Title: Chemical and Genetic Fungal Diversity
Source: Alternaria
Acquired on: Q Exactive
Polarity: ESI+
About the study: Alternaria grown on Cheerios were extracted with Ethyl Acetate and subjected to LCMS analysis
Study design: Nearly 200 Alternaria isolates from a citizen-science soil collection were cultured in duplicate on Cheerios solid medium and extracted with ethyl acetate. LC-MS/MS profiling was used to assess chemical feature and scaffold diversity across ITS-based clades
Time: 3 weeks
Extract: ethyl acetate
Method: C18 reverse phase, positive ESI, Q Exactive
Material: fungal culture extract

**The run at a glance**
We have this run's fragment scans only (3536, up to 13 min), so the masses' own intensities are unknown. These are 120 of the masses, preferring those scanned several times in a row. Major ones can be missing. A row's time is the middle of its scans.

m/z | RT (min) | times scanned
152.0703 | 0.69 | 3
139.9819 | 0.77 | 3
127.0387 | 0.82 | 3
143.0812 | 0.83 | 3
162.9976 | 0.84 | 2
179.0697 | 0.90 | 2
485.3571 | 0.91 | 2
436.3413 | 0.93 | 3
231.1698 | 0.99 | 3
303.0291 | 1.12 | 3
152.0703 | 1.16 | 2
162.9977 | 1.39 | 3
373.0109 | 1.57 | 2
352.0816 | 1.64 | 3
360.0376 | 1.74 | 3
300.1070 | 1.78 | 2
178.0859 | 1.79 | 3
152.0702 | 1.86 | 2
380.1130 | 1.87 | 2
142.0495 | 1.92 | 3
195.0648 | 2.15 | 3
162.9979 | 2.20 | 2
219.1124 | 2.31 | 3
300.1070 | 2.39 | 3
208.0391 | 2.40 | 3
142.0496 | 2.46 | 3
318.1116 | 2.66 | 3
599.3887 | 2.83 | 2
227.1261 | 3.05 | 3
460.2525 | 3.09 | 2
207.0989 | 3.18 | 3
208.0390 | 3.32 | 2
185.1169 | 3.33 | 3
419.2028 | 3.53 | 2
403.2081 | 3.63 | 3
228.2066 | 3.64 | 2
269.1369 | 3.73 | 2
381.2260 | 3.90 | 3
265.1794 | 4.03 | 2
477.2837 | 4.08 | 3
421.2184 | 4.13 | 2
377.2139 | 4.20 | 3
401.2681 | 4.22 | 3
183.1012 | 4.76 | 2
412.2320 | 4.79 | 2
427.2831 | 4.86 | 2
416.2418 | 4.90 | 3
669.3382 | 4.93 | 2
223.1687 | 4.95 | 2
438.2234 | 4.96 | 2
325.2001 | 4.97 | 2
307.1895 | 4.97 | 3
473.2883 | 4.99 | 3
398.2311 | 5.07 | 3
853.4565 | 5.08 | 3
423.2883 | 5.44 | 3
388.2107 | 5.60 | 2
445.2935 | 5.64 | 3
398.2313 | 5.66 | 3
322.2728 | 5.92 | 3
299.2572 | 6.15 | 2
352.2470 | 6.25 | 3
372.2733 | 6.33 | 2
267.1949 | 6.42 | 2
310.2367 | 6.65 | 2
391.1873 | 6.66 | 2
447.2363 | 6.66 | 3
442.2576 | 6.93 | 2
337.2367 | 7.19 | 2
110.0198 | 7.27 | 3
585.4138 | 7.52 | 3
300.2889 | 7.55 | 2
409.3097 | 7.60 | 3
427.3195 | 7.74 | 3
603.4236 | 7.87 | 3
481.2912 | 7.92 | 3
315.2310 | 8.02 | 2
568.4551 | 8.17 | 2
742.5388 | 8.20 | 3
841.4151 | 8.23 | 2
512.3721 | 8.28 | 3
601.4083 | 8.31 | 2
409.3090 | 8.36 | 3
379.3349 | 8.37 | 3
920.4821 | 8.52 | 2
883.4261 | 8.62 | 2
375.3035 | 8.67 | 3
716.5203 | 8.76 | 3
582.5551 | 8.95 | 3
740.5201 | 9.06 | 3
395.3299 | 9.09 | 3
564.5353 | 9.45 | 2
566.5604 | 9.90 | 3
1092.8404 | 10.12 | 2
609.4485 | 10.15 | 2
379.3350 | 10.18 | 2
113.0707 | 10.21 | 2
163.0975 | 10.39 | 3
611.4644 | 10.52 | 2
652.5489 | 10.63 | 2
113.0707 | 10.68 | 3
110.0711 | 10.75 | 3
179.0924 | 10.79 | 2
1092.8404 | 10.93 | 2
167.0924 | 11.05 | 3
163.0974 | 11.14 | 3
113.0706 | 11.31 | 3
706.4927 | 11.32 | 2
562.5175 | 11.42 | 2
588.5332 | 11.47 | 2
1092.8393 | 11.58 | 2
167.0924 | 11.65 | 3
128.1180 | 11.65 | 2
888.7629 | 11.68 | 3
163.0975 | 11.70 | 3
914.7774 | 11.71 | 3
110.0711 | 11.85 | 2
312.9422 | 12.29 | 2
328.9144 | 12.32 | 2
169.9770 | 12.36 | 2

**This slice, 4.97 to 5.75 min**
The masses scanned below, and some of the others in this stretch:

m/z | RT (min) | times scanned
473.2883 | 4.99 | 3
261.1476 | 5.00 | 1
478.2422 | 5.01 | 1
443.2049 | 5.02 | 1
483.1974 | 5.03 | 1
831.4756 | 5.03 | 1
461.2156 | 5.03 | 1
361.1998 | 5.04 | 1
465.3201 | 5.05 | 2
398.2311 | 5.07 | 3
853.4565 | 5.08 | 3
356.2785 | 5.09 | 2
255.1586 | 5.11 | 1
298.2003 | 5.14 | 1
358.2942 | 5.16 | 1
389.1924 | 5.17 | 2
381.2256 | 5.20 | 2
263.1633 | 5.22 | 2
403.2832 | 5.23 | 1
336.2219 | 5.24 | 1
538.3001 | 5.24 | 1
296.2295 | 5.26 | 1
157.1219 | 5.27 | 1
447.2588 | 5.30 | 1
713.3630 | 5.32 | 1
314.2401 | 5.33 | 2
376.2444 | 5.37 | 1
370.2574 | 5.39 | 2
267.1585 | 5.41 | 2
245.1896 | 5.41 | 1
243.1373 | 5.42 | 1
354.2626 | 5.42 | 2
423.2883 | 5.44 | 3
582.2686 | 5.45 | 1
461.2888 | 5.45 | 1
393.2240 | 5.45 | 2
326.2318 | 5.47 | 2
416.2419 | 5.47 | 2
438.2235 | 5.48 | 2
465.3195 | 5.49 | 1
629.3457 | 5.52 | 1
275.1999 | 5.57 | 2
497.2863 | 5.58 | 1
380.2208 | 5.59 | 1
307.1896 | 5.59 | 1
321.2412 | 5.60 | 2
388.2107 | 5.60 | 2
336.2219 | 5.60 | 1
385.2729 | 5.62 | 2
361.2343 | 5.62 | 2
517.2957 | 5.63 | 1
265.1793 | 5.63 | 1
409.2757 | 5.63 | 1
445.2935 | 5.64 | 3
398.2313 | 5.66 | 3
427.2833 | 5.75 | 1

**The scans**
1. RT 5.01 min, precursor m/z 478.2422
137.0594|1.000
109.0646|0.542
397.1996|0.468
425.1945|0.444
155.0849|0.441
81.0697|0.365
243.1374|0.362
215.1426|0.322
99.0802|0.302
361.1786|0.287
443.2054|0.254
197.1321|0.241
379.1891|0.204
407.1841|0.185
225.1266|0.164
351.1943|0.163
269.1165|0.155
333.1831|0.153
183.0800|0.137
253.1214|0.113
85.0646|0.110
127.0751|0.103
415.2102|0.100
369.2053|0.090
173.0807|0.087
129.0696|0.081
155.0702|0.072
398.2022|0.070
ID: Ion C25H36NO8+, likely [M+NH4]+ of C25H32O8; structure open.
Peak formulas, by exact mass: 81.0697 = C6H9+ | 85.0646 = C5H9O+ | 99.0802 = C6H11O+ | 109.0646 = C7H9O+ | 127.0751 = C7H11O2+ | 129.0696 = C10H9+ | 137.0594 = C8H9O2+ | 155.0702 = C8H11O3+ | 155.0849 = C12H11+ | 173.0807 = C8H13O4+ | 183.0800 = C13H11O+ | 197.1321 = C15H17+ | 215.1426 = C15H19O+ | 225.1266 = C16H17O+ | 243.1374 = C16H19O2+ | 253.1214 = C17H17O2+ | 269.1165 = C17H17O3+ | 333.1831 = C23H25O2+ | 351.1943 = C23H27O3+ | 361.1786 = C24H25O3+ | 369.2053 = C23H29O4+ | 379.1891 = C24H27O4+ | 397.1996 = C24H29O5+ | 407.1841 = C25H27O5+ | 415.2102 = C24H31O6+ (loss of CH5NO2) | 425.1945 = C25H29O6+ (loss of 2 H2O + NH3) | 443.2054 = C25H31O7+ (loss of H2O + NH3)

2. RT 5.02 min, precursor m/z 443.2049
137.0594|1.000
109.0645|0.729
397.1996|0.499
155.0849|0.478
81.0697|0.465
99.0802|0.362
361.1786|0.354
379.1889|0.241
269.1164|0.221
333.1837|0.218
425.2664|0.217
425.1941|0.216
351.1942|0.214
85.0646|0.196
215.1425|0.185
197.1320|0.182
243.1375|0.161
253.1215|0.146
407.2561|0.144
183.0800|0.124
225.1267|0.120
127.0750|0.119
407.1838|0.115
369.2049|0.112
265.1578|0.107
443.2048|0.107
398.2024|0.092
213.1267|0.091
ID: Elutes with scan 1, and the two masses fit one molecule, C25H32O8, as [M+NH4]+ there and [M+H-H2O]+ here. That would make the ion C25H31O7+.
Peak formulas, by exact mass: 81.0697 = C6H9+ | 85.0646 = C5H9O+ | 99.0802 = C6H11O+ | 109.0645 = C7H9O+ | 127.0750 = C7H11O2+ | 137.0594 = C8H9O2+ | 155.0849 = C12H11+ | 183.0800 = C13H11O+ | 197.1320 = C15H17+ | 213.1267 = C15H17O+ | 215.1425 = C15H19O+ | 225.1267 = C16H17O+ | 243.1375 = C16H19O2+ | 253.1215 = C17H17O2+ | 265.1578 = C19H21O+ | 269.1164 = C17H17O3+ | 333.1837 = C23H25O2+ | 351.1942 = C23H27O3+ (loss of C2H4O4) | 361.1786 = C24H25O3+ | 369.2049 = C23H29O4+ (loss of C2H2O3) | 379.1889 = C24H27O4+ (loss of CH2O2 + H2O) | 397.1996 = C24H29O5+ (loss of CH2O2) | 407.1838 = C25H27O5+ (loss of 2 H2O) | 425.1941 = C25H29O6+ (loss of H2O) | 443.2048 = C25H31O7+ (precursor)

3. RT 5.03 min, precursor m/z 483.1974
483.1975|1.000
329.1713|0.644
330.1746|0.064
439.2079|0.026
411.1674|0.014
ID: Elutes with scan 1, and the two masses fit one molecule, C25H32O8, as [M+NH4]+ there and [M+Na]+ here. The ion is then C25H32NaO8+.
Peak formulas, by exact mass: 329.1713 = C18H26NaO4+ | 439.2079 = C24H32NaO6+ (loss of CO2) | 483.1975 = C25H32NaO8+ (precursor)

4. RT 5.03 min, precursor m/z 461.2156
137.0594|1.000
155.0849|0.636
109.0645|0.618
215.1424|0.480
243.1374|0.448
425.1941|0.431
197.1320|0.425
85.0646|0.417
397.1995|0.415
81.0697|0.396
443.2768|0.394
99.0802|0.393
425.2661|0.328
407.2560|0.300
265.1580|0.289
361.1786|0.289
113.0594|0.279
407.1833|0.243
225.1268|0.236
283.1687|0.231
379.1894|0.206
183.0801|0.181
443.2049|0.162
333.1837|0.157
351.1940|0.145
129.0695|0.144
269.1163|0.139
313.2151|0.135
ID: Appears at about the same time as scan 1, and the two masses fit one molecule, C25H32O8, as [M+NH4]+ there and [M+H]+ here. So this ion is probably C25H33O8+.
Peak formulas, by exact mass: 81.0697 = C6H9+ | 85.0646 = C5H9O+ | 99.0802 = C6H11O+ | 109.0645 = C7H9O+ | 113.0594 = C6H9O2+ | 129.0695 = C10H9+ | 137.0594 = C8H9O2+ | 155.0849 = C12H11+ | 183.0801 = C13H11O+ | 197.1320 = C15H17+ | 215.1424 = C15H19O+ | 225.1268 = C16H17O+ | 243.1374 = C16H19O2+ | 265.1580 = C19H21O+ | 269.1163 = C17H17O3+ | 283.1687 = C19H23O2+ | 313.2151 = C21H29O2+ | 333.1837 = C23H25O2+ | 351.1940 = C23H27O3+ | 361.1786 = C24H25O3+ | 379.1894 = C24H27O4+ | 397.1995 = C24H29O5+ (loss of CH2O2 + H2O) | 407.1833 = C25H27O5+ (loss of 3 H2O) | 425.1941 = C25H29O6+ (loss of 2 H2O) | 443.2049 = C25H31O7+ (loss of H2O)

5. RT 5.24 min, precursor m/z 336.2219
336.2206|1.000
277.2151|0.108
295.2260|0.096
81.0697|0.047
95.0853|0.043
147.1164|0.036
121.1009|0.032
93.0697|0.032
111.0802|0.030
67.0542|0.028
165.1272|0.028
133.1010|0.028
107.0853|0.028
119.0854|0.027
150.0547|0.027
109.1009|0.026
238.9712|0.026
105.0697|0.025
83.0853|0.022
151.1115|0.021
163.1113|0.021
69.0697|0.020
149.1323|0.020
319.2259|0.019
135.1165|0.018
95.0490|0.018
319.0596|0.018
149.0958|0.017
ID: Ion formula probably C18H32NaO4+. The selected precursor is its M+1 isotope peak.

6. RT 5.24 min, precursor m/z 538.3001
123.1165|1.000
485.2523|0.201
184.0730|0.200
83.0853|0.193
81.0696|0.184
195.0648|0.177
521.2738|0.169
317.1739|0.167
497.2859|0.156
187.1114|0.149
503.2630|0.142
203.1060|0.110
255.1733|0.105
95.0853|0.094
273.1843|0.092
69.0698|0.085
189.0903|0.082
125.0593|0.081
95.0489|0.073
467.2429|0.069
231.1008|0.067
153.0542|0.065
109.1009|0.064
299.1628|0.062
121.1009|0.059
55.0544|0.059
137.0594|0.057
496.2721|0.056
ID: Ion formula probably C28H44NO9+.
Peak formulas, by exact mass: 55.0544 = C4H7+ | 69.0698 = C5H9+ | 81.0696 = C6H9+ | 83.0853 = C6H11+ | 95.0489 = C6H7O+ | 95.0853 = C7H11+ | 109.1009 = C8H13+ | 123.1165 = C9H15+ | 125.0593 = C7H9O2+ | 137.0594 = C8H9O2+ | 153.0542 = C8H9O3+ | 187.1114 = C13H15O+ | 189.0903 = C12H13O2+ | 195.0648 = C10H11O4+ | 203.1060 = C13H15O2+ | 231.1008 = C14H15O3+ | 255.1733 = C18H23O+ | 273.1843 = C18H25O2+ | 299.1628 = C19H23O3+ | 317.1739 = C19H25O4+ | 467.2429 = C28H35O6+ | 485.2523 = C28H37O7+ (loss of 2 H2O + NH3) | 503.2630 = C28H39O8+ (loss of H2O + NH3) | 521.2738 = C28H41O9+ (loss of NH3)

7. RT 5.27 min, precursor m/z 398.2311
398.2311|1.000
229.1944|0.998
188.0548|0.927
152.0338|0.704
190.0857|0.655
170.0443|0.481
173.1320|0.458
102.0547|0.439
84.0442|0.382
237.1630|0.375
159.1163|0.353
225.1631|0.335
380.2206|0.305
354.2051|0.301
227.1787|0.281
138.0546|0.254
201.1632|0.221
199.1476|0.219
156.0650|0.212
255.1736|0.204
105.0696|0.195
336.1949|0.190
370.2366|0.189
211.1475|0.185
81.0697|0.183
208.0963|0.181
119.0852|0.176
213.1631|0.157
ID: Ion C24H32NO4+, likely [M+H]+ of C24H31NO4; structure open. Likely class: Pyrrolines.
Chance of each structure for C24H31NO4 [M+H]+: 0.15 Altercrasin E, CC=CC1C=C2C=CC3CC(C)CCC3C2(C)C(=O)C12C(=O)NC(C(C)O)C2=O | 0.10 CC=CC=CC1C=CC2CC(C)C=CC2C1(C)C(O)=C1C(=O)NC(C(C)O)C1=O (in silico) | 0.75 other
Peak formulas, by exact mass: 81.0697 = C6H9+ | 84.0442 = C4H6NO+ | 102.0547 = C4H8NO2+ | 105.0696 = C8H9+ | 119.0852 = C9H11+ | 138.0546 = C7H8NO2+ | 152.0338 = C7H6NO3+ | 156.0650 = C7H10NO3+ | 159.1163 = C12H15+ | 170.0443 = C7H8NO4+ | 173.1320 = C13H17+ | 190.0857 = C11H12NO2+ | 199.1476 = C15H19+ | 201.1632 = C15H21+ | 208.0963 = C11H14NO3+ | 211.1475 = C16H19+ | 213.1631 = C16H21+ | 225.1631 = C17H21+ | 227.1787 = C17H23+ | 229.1944 = C17H25+ | 237.1630 = C18H21+ | 255.1736 = C18H23O+ | 336.1949 = C22H26NO2+ (loss of C2H6O2) | 354.2051 = C22H28NO3+ (loss of C2H4O) | 370.2366 = C23H32NO3+ (loss of CO) | 380.2206 = C24H30NO3+ (loss of H2O) | 398.2311 = C24H32NO4+ (precursor)

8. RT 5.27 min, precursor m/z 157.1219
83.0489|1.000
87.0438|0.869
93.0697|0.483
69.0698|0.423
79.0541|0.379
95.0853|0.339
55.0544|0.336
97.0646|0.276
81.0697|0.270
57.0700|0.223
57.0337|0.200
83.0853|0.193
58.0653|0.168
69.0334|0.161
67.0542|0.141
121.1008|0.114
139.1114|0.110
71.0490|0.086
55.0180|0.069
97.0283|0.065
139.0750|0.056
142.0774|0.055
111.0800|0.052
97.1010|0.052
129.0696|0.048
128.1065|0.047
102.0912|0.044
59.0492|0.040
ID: Ion C9H17O2+, likely [M+H]+ of C9H16O2; structure open.
Chance of each structure for C9H16O2 [M+H]+: 0.25 4-Hydroxynonenal, CCCCCC(O)C=CC=O | 0.03 Chalcogran, CCC1CCC2(CCCO2)O1 | 0.72 other
Peak formulas, by exact mass: 55.0180 = C3H3O+ | 55.0544 = C4H7+ | 57.0337 = C3H5O+ | 57.0700 = C4H9+ | 59.0492 = C3H7O+ (loss of C6H10O) | 67.0542 = C5H7+ (loss of C4H10O2) | 69.0334 = C4H5O+ (loss of C5H12O) | 69.0698 = C5H9+ (loss of C4H8O2) | 71.0490 = C4H7O+ (loss of C5H10O) | 79.0541 = C6H7+ | 81.0697 = C6H9+ (loss of C3H8O2) | 83.0489 = C5H7O+ (loss of C4H10O) | 83.0853 = C6H11+ (loss of C3H6O2) | 87.0438 = C4H7O2+ (loss of C5H10) | 93.0697 = C7H9+ | 95.0853 = C7H11+ (loss of C2H6O2) | 97.0646 = C6H9O+ (loss of C3H8O) | 97.1010 = C7H13+ (loss of C2H4O2) | 111.0800 = C7H11O+ (loss of C2H6O) | 139.1114 = C9H15O+ (loss of H2O)

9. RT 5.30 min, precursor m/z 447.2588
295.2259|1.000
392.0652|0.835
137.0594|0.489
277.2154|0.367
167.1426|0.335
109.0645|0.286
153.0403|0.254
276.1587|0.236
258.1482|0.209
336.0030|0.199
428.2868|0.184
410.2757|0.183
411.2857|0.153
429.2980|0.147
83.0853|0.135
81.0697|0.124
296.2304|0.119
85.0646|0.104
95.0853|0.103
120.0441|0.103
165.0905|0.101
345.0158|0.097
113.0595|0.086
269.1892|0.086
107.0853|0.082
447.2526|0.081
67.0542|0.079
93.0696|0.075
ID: Small ions: 167.1426 C11H19O+, 137.0594 C8H9O2+, 113.0595 C6H9O2+, 109.0645 C7H9O+, 107.0853 C8H11+, 95.0853 C7H11+, 93.0696 C7H9+, 85.0646 C5H9O+, 83.0853 C6H11+, 81.0697 C6H9+, 67.0542 C5H7+. No formula scored well. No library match.

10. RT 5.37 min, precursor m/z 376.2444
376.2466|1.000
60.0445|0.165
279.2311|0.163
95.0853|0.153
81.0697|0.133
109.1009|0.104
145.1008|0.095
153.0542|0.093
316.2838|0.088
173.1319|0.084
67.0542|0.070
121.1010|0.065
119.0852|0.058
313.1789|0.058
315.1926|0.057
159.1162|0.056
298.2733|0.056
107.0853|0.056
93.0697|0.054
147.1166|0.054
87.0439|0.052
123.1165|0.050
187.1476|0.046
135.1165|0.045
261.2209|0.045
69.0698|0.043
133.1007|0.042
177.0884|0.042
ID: Ion formula C20H35NNaO4+; adduct and structure open. Another ion of the same compound would help confirm this.
Peak formulas, by exact mass: 60.0445 = C2H6NO+ | 67.0542 = C5H7+ | 69.0698 = C5H9+ | 81.0697 = C6H9+ | 87.0439 = C4H7O2+ | 93.0697 = C7H9+ | 95.0853 = C7H11+ | 107.0853 = C8H11+ | 109.1009 = C8H13+ | 119.0852 = C9H11+ | 123.1165 = C9H15+ | 135.1165 = C10H15+ | 145.1008 = C11H13+ | 147.1166 = C11H15+ | 153.0542 = C8H9O3+ | 159.1162 = C12H15+ | 173.1319 = C13H17+ | 177.0884 = C9H14NaO2+ | 187.1476 = C14H19+ | 261.2209 = C18H29O+ | 279.2311 = C18H31O2+ (loss of C2H4NNaO2) | 315.1926 = C18H28NaO3+ (loss of C2H7NO) | 376.2466 = C20H35NNaO4+ (precursor)

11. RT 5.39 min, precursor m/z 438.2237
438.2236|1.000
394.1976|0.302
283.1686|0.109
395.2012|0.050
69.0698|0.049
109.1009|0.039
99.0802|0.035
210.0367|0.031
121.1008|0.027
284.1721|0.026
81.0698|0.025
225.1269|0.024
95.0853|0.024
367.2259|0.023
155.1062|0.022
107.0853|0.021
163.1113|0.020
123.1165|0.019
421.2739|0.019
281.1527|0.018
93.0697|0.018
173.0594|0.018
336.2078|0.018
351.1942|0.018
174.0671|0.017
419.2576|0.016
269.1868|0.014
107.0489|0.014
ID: Ion C24H33NNaO5+, likely [M+Na]+ of C24H33NO5; structure open.
Peak formulas, by exact mass: 69.0698 = C5H9+ | 81.0698 = C6H9+ | 93.0697 = C7H9+ | 95.0853 = C7H11+ | 99.0802 = C6H11O+ | 107.0489 = C7H7O+ | 107.0853 = C8H11+ | 109.1009 = C8H13+ | 123.1165 = C9H15+ | 155.1062 = C9H15O2+ | 163.1113 = C11H15O+ | 173.0594 = C11H9O2+ | 210.0367 = C7H9NNaO5+ | 225.1269 = C16H17O+ | 269.1868 = C17H26NaO+ | 281.1527 = C19H21O2+ | 283.1686 = C19H23O2+ | 351.1942 = C23H27O3+ | 367.2259 = C24H31O3+ (loss of H2NNaO2) | 394.1976 = C22H29NNaO4+ (loss of C2H4O) | 438.2236 = C24H33NNaO5+ (precursor)

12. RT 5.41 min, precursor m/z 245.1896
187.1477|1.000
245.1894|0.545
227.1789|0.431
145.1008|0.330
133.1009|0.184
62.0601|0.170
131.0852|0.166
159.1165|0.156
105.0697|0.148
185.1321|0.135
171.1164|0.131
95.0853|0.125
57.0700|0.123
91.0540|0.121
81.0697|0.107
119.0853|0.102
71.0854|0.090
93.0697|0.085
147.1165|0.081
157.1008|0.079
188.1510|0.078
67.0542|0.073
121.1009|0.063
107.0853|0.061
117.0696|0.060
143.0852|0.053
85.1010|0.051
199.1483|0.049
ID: Ion formula C17H25O+; adduct and structure open.
Peak formulas, by exact mass: 57.0700 = C4H9+ | 67.0542 = C5H7+ | 71.0854 = C5H11+ | 81.0697 = C6H9+ | 85.1010 = C6H13+ | 91.0540 = C7H7+ | 93.0697 = C7H9+ | 95.0853 = C7H11+ | 105.0697 = C8H9+ | 107.0853 = C8H11+ | 117.0696 = C9H9+ | 119.0853 = C9H11+ | 131.0852 = C10H11+ | 143.0852 = C11H11+ | 145.1008 = C11H13+ | 147.1165 = C11H15+ (loss of C6H10O) | 157.1008 = C12H13+ (loss of C5H12O) | 159.1165 = C12H15+ (loss of C5H10O) | 171.1164 = C13H15+ (loss of C4H10O) | 185.1321 = C14H17+ (loss of C3H8O) | 187.1477 = C14H19+ (loss of C3H6O) | 199.1483 = C15H19+ (loss of C2H6O) | 227.1789 = C17H23+ (loss of H2O) | 245.1894 = C17H25O+ (precursor)

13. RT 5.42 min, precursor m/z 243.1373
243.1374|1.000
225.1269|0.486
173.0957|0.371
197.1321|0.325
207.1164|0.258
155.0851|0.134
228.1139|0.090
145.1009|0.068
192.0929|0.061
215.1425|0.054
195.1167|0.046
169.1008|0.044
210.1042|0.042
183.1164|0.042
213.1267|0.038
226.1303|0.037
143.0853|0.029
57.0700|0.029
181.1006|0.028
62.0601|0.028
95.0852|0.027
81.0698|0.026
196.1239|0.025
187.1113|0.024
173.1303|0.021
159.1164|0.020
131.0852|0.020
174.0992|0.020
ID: Ion formula C16H19O2+; adduct and structure open.
Peak formulas, by exact mass: 57.0700 = C4H9+ | 81.0698 = C6H9+ | 95.0852 = C7H11+ | 131.0852 = C10H11+ | 143.0853 = C11H11+ | 145.1009 = C11H13+ (loss of C5H6O2) | 155.0851 = C12H11+ (loss of C4H8O2) | 159.1164 = C12H15+ (loss of C4H4O2) | 169.1008 = C13H13+ (loss of C3H6O2) | 173.0957 = C12H13O+ (loss of C4H6O) | 181.1006 = C14H13+ (loss of C2H6O2) | 183.1164 = C14H15+ (loss of C2H4O2) | 187.1113 = C13H15O+ (loss of C3H4O) | 192.0929 = C15H12+• | 195.1167 = C15H15+ (loss of CH4O2) | 197.1321 = C15H17+ (loss of CH2O2) | 207.1164 = C16H15+ (loss of 2 H2O) | 213.1267 = C15H17O+ (loss of CH2O) | 215.1425 = C15H19O+ (loss of CO) | 225.1269 = C16H17O+ (loss of H2O) | 228.1139 = C15H16O2+• | 243.1374 = C16H19O2+ (precursor)

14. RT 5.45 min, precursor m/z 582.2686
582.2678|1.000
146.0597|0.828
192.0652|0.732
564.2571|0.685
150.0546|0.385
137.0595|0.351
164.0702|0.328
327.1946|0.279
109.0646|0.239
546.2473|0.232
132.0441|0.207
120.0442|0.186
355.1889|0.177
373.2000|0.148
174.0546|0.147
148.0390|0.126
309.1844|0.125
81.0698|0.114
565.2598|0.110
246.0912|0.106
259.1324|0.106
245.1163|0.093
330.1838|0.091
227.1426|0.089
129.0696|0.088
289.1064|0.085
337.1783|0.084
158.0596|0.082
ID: Ion formula probably C32H40NO9+.
Peak formulas, by exact mass: 81.0698 = C6H9+ | 109.0646 = C7H9O+ | 120.0442 = C7H6NO+ | 129.0696 = C10H9+ | 132.0441 = C8H6NO+ | 137.0595 = C8H9O2+ | 146.0597 = C9H8NO+ | 148.0390 = C8H6NO2+ | 150.0546 = C8H8NO2+ | 158.0596 = C10H8NO+ | 164.0702 = C9H10NO2+ | 174.0546 = C10H8NO2+ | 192.0652 = C10H10NO3+ | 227.1426 = C16H19O+ | 245.1163 = C15H17O3+ | 246.0912 = C17H12NO+ | 259.1324 = C16H19O3+ | 289.1064 = C16H17O5+ | 309.1844 = C21H25O2+ | 327.1946 = C21H27O3+ | 330.1838 = C23H24NO+ | 337.1783 = C22H25O3+ | 355.1889 = C22H27O4+ | 373.2000 = C22H29O5+ | 546.2473 = C32H36NO7+ (loss of 2 H2O) | 564.2571 = C32H38NO8+ (loss of H2O) | 582.2678 = C32H40NO9+ (precursor)

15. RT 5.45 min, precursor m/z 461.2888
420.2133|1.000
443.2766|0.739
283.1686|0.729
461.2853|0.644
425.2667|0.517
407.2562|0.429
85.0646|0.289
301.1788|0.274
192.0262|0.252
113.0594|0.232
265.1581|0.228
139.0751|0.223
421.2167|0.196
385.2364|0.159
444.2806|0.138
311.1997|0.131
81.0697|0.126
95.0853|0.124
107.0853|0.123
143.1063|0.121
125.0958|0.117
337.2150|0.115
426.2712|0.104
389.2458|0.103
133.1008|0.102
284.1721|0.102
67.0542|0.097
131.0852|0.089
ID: Small ions: 143.1063 C8H15O2+, 139.0751 C8H11O2+, 131.0852 C10H11+, 125.0958 C8H13O+, 113.0594 C6H9O2+, 107.0853 C8H11+, 95.0853 C7H11+, 85.0646 C5H9O+, 81.0697 C6H9+, 67.0542 C5H7+. No formula scored well. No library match.

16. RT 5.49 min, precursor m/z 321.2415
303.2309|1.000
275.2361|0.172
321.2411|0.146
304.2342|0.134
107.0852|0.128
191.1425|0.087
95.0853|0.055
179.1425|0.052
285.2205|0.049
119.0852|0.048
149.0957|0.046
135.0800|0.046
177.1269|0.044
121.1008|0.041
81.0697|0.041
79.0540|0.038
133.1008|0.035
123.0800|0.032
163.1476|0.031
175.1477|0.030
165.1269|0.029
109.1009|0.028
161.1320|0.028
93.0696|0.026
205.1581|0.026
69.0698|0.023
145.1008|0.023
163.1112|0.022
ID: [M+H]+ of C20H32O3; a weak lead is 12,15-Epoxy-13,14-dimethyloctadeca-12,14,16-trienoic acid, CC=Cc1oc(CCCCCCCCCCC(=O)O)c(C)c1C or something close to it.
Peak formulas, by exact mass: 81.0697 = C6H9+ | 95.0853 = C7H11+ | 107.0852 = C8H11+ | 119.0852 = C9H11+ | 135.0800 = C9H11O+ | 149.0957 = C10H13O+ | 177.1269 = C12H17O+ | 179.1425 = C12H19O+ | 191.1425 = C13H19O+ | 275.2361 = C19H31O+ (loss of CH2O2) | 285.2205 = C20H29O+ (loss of 2 H2O) | 303.2309 = C20H31O2+ (loss of H2O) | 321.2411 = C20H33O3+ (precursor)

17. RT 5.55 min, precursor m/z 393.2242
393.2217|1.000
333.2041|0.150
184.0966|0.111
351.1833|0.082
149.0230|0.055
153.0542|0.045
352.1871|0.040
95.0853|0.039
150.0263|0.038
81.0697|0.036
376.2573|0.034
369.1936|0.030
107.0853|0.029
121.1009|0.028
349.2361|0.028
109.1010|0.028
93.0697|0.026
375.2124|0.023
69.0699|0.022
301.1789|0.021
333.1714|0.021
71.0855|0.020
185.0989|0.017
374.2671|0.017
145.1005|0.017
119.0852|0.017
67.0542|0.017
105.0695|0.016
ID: Ion formula probably C20H34NaO6+.

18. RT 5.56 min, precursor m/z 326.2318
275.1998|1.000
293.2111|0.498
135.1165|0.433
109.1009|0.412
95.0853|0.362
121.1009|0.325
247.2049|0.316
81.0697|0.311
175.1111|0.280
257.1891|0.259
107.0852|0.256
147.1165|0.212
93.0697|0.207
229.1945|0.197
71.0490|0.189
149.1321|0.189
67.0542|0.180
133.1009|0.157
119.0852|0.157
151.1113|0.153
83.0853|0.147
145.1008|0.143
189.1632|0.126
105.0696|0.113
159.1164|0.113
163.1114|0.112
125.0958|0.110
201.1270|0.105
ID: Ion formula probably C18H32NO4+.
Peak formulas, by exact mass: 67.0542 = C5H7+ | 71.0490 = C4H7O+ | 81.0697 = C6H9+ | 83.0853 = C6H11+ | 93.0697 = C7H9+ | 95.0853 = C7H11+ | 105.0696 = C8H9+ | 107.0852 = C8H11+ | 109.1009 = C8H13+ | 119.0852 = C9H11+ | 125.0958 = C8H13O+ | 135.1165 = C10H15+ | 145.1008 = C11H13+ | 147.1165 = C11H15+ | 149.1321 = C11H17+ | 151.1113 = C10H15O+ | 159.1164 = C12H15+ | 163.1114 = C11H15O+ | 175.1111 = C12H15O+ | 189.1632 = C14H21+ | 229.1945 = C17H25+ | 247.2049 = C17H27O+ (loss of CH5NO3)

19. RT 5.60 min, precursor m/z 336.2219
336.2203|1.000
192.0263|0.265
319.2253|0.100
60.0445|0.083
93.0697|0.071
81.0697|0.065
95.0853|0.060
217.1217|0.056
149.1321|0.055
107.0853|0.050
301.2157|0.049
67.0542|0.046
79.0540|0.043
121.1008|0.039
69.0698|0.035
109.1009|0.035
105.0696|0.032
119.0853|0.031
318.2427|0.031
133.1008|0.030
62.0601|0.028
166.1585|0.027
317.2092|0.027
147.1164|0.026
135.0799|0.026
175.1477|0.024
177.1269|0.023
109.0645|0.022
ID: Ion formula probably C18H32NaO4+. The selected precursor is its M+1 isotope peak.

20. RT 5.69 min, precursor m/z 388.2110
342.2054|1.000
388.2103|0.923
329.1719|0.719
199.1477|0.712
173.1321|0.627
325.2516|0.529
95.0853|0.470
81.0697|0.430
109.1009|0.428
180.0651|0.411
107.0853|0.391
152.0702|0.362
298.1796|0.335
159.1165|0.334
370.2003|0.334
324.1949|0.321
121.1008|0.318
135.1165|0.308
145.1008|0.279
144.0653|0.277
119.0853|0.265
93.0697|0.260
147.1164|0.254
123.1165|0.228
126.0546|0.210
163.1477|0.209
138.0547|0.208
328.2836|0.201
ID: Ion C22H30NO5+, likely [M+H]+ of C22H29NO5; structure open.
Peak formulas, by exact mass: 81.0697 = C6H9+ | 93.0697 = C7H9+ | 95.0853 = C7H11+ | 107.0853 = C8H11+ | 109.1009 = C8H13+ | 119.0853 = C9H11+ | 123.1165 = C9H15+ | 126.0546 = C6H8NO2+ | 135.1165 = C10H15+ | 138.0547 = C7H8NO2+ | 144.0653 = C6H10NO3+ | 145.1008 = C11H13+ | 147.1164 = C11H15+ | 152.0702 = C8H10NO2+ | 159.1165 = C12H15+ | 163.1477 = C12H19+ | 173.1321 = C13H17+ | 180.0651 = C9H10NO3+ | 199.1477 = C15H19+ | 298.1796 = C19H24NO2+ (loss of C3H6O3) | 324.1949 = C21H26NO2+ (loss of CH2O2 + H2O) | 342.2054 = C21H28NO3+ (loss of CH2O2) | 370.2003 = C22H28NO4+ (loss of H2O) | 388.2103 = C22H30NO5+ (precursor)

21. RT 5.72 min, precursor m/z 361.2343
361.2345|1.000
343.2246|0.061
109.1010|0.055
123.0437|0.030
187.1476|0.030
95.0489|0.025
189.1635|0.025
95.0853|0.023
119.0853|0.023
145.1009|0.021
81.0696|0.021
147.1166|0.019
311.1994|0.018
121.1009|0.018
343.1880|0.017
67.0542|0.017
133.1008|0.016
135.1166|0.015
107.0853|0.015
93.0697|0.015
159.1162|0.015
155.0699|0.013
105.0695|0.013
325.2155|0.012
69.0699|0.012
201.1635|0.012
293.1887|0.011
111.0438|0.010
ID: Ion formula probably C20H34NaO4+. A better scan would help confirm this.
Peak formulas, by exact mass: 67.0542 = C5H7+ | 69.0699 = C5H9+ | 81.0696 = C6H9+ | 93.0697 = C7H9+ | 95.0489 = C6H7O+ | 95.0853 = C7H11+ | 105.0695 = C8H9+ | 107.0853 = C8H11+ | 109.1010 = C8H13+ | 111.0438 = C6H7O2+ | 119.0853 = C9H11+ | 123.0437 = C7H7O2+ | 135.1166 = C10H15+ | 145.1009 = C11H13+ | 147.1166 = C11H15+ | 155.0699 = C8H11O3+ | 159.1162 = C12H15+ | 187.1476 = C14H19+ | 189.1635 = C14H21+ | 201.1635 = C15H21+ | 343.2246 = C20H32NaO3+ (loss of H2O) | 361.2345 = C20H34NaO4+ (precursor)

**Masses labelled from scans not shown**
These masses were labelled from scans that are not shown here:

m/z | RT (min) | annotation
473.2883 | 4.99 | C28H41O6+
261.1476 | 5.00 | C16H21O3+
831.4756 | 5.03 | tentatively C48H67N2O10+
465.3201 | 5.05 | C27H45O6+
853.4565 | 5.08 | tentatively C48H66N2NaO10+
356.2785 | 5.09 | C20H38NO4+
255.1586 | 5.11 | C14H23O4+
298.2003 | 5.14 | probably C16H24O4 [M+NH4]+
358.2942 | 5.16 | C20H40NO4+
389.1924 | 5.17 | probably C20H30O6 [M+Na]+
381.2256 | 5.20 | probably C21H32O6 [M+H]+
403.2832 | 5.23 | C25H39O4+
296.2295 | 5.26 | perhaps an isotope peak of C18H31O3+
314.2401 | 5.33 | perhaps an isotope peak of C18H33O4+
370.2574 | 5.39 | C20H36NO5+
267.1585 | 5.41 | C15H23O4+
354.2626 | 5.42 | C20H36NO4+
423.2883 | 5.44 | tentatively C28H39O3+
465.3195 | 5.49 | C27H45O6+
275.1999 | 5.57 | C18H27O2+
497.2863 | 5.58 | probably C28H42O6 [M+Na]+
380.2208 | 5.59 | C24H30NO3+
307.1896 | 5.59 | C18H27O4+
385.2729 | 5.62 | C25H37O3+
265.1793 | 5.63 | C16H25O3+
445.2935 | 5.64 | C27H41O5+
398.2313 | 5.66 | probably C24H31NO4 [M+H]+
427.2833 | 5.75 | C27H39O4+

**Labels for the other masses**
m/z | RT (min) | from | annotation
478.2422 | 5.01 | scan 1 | probably C25H32O8 [M+NH4]+
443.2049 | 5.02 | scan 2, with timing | probably [M+H-H2O]+ of the molecule that gives 478.2422 (C25H32O8)
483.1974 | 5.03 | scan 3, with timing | probably [M+Na]+ of the molecule that gives 478.2422 (C25H32O8)
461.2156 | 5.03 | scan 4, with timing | probably [M+H]+ of the molecule that gives 478.2422 (C25H32O8)
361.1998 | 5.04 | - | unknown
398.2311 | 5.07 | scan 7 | probably C24H31NO4 [M+H]+
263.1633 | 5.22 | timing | probably [M+H-H2O]+ of the molecule that gives 298.2003 (C16H24O4)
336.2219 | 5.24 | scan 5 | perhaps an isotope peak of C18H32NaO4+
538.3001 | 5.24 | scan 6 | tentatively C28H44NO9+
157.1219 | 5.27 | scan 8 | probably C9H16O2 [M+H]+
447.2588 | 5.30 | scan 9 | unknown
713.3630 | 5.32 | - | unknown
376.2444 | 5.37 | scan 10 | probably C20H35NNaO4+
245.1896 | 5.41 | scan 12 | C17H25O+
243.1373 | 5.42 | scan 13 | C16H19O2+
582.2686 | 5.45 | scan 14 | tentatively C32H40NO9+
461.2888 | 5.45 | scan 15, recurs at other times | unknown (perhaps background, or a peak's tail)
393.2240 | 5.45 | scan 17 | tentatively C20H34NaO6+
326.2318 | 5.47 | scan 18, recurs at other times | tentatively C18H32NO4+ (perhaps background, or a peak's tail)
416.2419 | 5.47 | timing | probably [M+H]+ of the molecule that gives 438.2235 (C24H33NO5)
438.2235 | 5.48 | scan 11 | probably C24H33NO5 [M+Na]+
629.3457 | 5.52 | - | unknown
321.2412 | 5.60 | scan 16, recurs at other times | tentatively 12,15-Epoxy-13,14-dimethyloctadeca-12,14,16-trienoic acid or an isomer, C20H32O3 [M+H]+ (perhaps background, or a peak's tail)
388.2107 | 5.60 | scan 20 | probably C22H29NO5 [M+H]+
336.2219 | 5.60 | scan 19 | perhaps an isotope peak of C18H32NaO4+
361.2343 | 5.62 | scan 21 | tentatively C20H34NaO4+
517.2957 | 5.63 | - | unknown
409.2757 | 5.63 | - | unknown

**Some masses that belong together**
- At 5.01 min, 4 masses probably come from one molecule, C25H32O8: 478.2422 [M+NH4]+, 461.2156 [M+H]+, 483.1974 [M+Na]+ and 443.2049 [M+H-H2O]+.
- At 5.14 min, 2 masses probably come from one molecule, C16H24O4: 298.2003 [M+NH4]+ and 263.1633 [M+H-H2O]+.
- At 5.48 min, 2 masses probably come from one molecule, C24H33NO5: 438.2235 [M+Na]+ and 416.2419 [M+H]+.